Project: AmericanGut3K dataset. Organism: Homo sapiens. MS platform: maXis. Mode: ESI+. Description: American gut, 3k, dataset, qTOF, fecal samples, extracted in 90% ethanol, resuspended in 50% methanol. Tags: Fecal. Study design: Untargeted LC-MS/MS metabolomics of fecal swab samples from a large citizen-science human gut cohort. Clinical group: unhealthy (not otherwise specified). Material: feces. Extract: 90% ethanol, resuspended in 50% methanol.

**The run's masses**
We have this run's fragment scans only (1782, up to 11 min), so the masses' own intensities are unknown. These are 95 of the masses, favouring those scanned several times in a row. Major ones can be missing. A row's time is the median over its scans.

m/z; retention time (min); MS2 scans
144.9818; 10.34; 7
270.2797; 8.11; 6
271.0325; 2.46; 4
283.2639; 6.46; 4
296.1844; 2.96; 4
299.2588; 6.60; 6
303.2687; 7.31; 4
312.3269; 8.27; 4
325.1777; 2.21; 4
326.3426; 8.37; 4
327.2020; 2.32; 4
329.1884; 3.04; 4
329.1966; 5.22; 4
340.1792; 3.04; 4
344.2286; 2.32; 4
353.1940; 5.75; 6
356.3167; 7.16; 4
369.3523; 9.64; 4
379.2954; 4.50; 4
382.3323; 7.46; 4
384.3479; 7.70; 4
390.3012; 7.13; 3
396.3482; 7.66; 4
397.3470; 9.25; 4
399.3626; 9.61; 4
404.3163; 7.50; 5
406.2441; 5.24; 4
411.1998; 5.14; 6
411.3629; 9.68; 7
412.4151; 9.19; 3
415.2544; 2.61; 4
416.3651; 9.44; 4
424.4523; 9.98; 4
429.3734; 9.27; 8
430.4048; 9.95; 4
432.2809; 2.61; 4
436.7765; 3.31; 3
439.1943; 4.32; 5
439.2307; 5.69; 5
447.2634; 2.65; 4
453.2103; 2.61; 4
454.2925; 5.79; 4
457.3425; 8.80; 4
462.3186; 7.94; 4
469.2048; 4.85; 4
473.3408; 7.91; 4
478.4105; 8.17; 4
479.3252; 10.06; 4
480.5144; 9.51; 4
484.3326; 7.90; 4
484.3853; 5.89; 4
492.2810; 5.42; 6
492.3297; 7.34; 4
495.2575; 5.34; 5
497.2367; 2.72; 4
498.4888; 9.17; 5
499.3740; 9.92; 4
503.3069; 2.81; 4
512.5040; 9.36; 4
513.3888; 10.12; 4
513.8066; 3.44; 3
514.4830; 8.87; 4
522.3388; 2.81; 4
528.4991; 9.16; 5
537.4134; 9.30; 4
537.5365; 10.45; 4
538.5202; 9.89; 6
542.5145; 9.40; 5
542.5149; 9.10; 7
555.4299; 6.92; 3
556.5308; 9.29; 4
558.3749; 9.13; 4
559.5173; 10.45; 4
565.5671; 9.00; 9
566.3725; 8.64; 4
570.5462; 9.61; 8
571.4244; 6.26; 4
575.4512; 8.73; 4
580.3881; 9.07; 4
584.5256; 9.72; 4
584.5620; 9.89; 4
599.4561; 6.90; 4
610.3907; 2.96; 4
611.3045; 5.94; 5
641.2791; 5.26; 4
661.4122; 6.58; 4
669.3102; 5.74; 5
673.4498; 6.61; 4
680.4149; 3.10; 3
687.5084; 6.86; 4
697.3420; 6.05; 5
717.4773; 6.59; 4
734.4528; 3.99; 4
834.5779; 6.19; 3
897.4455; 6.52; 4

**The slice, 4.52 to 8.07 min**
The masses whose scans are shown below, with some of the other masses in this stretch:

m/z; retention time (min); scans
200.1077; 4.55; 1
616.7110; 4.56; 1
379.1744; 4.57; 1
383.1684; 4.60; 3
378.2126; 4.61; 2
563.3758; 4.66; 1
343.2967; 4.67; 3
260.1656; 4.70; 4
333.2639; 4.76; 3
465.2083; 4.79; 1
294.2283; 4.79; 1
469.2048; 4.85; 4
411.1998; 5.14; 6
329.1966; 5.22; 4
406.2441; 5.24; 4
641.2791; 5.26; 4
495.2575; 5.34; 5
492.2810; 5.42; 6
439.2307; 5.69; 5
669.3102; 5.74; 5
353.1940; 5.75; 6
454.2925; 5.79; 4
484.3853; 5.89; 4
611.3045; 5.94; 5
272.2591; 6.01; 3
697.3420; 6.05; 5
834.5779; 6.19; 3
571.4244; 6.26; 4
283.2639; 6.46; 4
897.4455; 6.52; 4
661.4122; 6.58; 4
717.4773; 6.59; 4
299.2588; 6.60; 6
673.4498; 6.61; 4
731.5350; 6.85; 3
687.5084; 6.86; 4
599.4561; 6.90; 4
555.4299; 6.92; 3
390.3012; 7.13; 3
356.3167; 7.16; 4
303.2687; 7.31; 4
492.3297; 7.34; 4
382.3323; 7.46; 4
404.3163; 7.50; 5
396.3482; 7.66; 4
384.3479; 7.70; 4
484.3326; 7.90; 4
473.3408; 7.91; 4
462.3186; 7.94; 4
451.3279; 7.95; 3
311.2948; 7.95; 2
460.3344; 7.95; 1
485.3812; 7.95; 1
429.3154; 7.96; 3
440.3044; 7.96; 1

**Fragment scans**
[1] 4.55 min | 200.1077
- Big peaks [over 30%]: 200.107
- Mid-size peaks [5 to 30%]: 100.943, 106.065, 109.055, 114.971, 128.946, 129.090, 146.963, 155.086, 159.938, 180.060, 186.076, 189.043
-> Tentative composition C13H14NO+. Possibly formed in the source.

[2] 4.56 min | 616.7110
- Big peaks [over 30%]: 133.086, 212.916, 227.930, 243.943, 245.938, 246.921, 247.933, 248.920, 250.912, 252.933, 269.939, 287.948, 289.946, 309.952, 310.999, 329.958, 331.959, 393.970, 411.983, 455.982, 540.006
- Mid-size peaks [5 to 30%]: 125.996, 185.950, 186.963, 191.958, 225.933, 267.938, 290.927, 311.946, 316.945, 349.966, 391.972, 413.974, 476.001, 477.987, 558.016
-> Reads as inorganic or metal-containing ion. (p = 0.80)

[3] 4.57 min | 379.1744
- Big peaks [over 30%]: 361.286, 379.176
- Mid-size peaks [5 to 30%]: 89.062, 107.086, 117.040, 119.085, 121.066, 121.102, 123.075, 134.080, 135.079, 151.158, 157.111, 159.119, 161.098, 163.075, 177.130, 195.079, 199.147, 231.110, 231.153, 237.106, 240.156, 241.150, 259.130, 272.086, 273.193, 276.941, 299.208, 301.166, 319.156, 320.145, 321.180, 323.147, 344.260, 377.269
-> The ion is C18H28NaO7+. A better scan would help confirm this.

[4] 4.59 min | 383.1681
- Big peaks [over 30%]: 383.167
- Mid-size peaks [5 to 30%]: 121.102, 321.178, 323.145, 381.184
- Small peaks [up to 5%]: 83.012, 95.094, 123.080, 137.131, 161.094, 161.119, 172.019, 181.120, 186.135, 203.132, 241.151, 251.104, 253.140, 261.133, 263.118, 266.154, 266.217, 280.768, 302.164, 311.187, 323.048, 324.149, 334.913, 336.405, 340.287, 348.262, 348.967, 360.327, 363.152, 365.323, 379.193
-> Tentative composition C17H28NaO8+.

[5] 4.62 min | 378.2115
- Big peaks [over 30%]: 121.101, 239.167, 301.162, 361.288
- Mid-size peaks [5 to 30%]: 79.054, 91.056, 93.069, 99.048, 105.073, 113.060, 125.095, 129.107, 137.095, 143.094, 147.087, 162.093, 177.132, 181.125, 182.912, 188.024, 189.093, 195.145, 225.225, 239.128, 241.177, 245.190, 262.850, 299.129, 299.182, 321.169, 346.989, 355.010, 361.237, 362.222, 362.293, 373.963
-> Tentative composition C17H32NO8+. A better scan would help confirm this. Much of the strong signal is not assigned to this ion.

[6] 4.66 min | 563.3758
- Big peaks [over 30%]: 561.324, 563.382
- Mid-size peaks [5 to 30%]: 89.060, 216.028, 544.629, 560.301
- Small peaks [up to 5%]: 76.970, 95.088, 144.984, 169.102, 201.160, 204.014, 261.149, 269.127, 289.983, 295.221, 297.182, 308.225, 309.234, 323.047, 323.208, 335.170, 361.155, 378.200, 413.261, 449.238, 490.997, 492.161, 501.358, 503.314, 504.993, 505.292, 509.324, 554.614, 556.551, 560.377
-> Tentative composition C27H56NaO10+. This ion alone may not settle the call.

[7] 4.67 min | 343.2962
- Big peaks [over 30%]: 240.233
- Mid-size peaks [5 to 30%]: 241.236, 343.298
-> The ion is C19H39N2O3+. A better scan would help confirm this. (p = 0.98).
Annotated peaks:
240.233 = C15H30NO+
343.298 = C19H39N2O3+ (precursor)

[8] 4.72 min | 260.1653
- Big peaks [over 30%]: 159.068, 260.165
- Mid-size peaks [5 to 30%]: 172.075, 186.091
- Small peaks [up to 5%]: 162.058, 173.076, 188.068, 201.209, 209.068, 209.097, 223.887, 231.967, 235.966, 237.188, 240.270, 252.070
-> Ion C16H22NO2+, likely [M+H]+ of C16H21NO2; structure open. (p = 0.88).
Structure candidates for C16H21NO2 [M+H]+, most likely first:
2-(7-hydroxyheptyl)-1H-quinolin-4-one, O=c1cc(CCCCCCCO)[nH]c2ccccc12 (0.34)
none of these (0.66)
Annotated peaks:
159.068 = C10H9NO+•
172.075 = C11H10NO+
186.091 = C12H12NO+
260.165 = C16H22NO2+ (precursor)

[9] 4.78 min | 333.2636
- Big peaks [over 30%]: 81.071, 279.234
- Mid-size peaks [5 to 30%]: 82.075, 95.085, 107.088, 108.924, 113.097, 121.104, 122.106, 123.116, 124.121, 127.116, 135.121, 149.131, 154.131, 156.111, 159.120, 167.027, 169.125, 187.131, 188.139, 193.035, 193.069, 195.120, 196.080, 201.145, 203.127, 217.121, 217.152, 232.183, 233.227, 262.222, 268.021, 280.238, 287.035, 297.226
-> Ion C18H37O5+, likely [M+H]+ of C18H36O5; structure open. (p = 0.75).
Structure candidates for C18H36O5 [M+H]+, most likely first:
Isophloionolic acid, O=C(O)CCCCCCCC(O)C(O)CCCCCCCCO (0.14)
9,10,13-trihydroxystearic acid, CCCCCC(O)CCC(O)C(O)CCCCCCCC(=O)O (0.08)
9,10,12-trihydroxyoctadecanoic acid, CCCCCCC(O)CC(O)C(O)CCCCCCCC(=O)O (0.05)
none of these (0.73)
Annotated peaks:
81.071 = C6H9+
113.097 = C7H13O+
233.227 = C17H29+
279.234 = C18H31O2+

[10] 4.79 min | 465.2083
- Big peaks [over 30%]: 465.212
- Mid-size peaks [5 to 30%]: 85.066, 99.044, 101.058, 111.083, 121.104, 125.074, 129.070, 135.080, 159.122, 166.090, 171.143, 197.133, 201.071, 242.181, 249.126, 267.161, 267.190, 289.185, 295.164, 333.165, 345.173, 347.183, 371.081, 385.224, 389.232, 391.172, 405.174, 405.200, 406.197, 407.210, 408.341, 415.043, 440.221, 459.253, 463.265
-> Tentative composition C22H34NaO9+. A better scan would help confirm this.

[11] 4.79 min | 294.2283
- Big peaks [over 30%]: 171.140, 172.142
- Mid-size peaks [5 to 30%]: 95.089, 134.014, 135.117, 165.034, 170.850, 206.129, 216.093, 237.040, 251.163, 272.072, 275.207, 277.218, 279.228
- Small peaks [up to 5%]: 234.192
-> Tentative composition C14H32NO5+. This ion alone may not settle the call. Much of the strong signal is not assigned to this ion.

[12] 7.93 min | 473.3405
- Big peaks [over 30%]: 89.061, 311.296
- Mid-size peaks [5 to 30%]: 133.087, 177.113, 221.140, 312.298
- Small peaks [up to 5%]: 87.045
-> Tentative composition C28H45N2O4+. A better scan would help confirm this. (p = 0.69).
Annotated peaks:
87.045 = C4H7O2+
311.296 = C20H39O2+

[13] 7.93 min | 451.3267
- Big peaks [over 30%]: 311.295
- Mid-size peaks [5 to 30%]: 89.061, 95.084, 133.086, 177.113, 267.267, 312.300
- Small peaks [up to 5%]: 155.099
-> Candidate ion formulas, none certain: C23H47O8+, score 0.59. If right, neutral C23H46O8, [M+H]+. If C23H47O8+: fragments: 311.295 C20H39O2+, 177.113 C8H17O4+, 89.061 C4H9O2+. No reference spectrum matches.

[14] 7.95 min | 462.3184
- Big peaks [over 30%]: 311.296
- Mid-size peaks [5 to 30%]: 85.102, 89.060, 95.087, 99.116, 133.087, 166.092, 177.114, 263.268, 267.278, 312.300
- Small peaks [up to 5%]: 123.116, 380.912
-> By mass alone: 89.060 C4H9O2+, 85.102 C6H13+. No formula scored well. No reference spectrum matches.

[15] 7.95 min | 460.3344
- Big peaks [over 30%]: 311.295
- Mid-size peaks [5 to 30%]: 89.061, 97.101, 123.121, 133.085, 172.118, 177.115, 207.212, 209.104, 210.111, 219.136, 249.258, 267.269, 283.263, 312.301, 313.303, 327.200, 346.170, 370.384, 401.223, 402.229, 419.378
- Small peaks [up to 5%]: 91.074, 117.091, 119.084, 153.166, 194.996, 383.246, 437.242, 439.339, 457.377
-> By mass alone: 97.101 C7H13+, 89.061 C4H9O2+. No formula scored well. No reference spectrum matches.

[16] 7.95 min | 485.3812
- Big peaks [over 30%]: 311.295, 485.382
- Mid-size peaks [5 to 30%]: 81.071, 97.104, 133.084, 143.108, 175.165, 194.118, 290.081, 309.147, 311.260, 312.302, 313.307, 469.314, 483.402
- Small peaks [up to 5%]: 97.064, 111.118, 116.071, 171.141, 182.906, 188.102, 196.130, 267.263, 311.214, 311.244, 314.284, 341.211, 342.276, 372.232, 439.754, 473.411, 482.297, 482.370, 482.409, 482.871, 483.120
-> Ion C26H54NaO6+, likely [M+Na]+ of C26H54O6; structure open. This ion alone may not settle the call. (p = 0.82).
Annotated peaks:
111.118 = C8H15+
143.108 = C8H15O2+
311.295 = C20H39O2+
485.382 = C26H54NaO6+ (precursor)

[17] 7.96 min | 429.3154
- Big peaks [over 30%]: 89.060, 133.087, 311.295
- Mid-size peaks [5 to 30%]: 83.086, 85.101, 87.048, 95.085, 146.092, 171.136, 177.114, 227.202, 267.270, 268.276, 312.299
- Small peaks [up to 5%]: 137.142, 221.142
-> By mass alone: 89.060 C4H9O2+, 85.101 C6H13+, 83.086 C6H11+. Commonly read as 89.060 (polyethylene glycol unit), though other structures fit. No formula scored well. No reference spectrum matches.

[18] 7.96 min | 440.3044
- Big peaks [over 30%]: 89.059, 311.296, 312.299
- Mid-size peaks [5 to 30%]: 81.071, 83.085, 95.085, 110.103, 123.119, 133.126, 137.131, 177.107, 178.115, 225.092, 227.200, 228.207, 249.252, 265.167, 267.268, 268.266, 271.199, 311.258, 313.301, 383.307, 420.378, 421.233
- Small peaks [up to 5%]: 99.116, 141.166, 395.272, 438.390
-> By mass alone: 89.059 C4H9O2+, 83.085 C6H11+, 81.071 C6H9+. Commonly read as 89.059 (polyethylene glycol unit), though other structures fit. No formula scored well. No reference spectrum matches.

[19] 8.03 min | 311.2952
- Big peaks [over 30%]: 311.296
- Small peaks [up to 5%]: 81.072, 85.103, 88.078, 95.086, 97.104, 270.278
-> The ion is C20H39O2+. A better scan would help confirm this.

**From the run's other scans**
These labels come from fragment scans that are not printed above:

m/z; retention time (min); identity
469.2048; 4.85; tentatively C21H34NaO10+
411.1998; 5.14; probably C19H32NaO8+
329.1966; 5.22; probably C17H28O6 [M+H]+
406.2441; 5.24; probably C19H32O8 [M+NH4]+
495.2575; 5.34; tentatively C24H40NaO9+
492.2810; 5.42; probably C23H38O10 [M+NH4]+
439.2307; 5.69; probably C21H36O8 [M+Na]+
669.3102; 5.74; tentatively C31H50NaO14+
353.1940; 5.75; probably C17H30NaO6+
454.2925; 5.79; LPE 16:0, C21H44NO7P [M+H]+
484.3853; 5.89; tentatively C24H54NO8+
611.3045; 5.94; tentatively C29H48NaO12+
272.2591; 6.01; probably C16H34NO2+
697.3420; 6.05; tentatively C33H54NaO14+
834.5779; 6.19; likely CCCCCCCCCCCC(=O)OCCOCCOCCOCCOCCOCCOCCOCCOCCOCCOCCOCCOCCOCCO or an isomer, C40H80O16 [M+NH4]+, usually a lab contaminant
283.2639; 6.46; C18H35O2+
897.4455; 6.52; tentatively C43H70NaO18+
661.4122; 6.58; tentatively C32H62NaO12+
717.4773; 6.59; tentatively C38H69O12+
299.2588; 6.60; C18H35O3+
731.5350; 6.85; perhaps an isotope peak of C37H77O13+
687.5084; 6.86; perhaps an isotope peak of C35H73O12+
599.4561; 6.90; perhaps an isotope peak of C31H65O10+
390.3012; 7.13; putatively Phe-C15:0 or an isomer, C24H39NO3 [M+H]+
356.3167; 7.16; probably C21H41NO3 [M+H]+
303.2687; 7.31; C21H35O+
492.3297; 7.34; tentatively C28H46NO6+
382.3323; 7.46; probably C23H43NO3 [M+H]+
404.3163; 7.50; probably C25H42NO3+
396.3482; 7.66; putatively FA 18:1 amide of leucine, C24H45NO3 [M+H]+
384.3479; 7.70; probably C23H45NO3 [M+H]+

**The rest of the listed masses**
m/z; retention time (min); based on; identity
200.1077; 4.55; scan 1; tentatively C13H14NO+
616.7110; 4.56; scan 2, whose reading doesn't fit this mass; not assigned
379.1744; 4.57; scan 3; probably C18H28NaO7+
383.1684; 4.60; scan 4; tentatively C17H28NaO8+
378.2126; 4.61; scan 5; tentatively C17H32NO8+ (the spectrum may be mixed)
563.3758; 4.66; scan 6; tentatively C27H56NaO10+
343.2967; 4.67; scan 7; probably C19H39N2O3+
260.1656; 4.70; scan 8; probably C16H21NO2 [M+H]+
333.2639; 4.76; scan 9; probably C18H36O5 [M+H]+
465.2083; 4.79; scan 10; tentatively C22H34NaO9+
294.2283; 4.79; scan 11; tentatively C14H32NO5+ (the spectrum may be mixed)
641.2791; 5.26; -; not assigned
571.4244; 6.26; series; likely a PEG-type polymer or detergent, in a series with steps of C2H4O
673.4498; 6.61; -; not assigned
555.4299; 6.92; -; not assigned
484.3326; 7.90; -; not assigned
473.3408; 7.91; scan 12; tentatively C28H45N2O4+
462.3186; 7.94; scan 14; not assigned
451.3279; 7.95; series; likely a PEG-type polymer or detergent, in a series with steps of C2H4O
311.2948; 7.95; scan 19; probably C20H39O2+
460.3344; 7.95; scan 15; not assigned
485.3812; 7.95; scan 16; probably C26H54O6 [M+Na]+
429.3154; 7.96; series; likely a PEG-type polymer or detergent, in a series with steps of C2H4O
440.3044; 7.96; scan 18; not assigned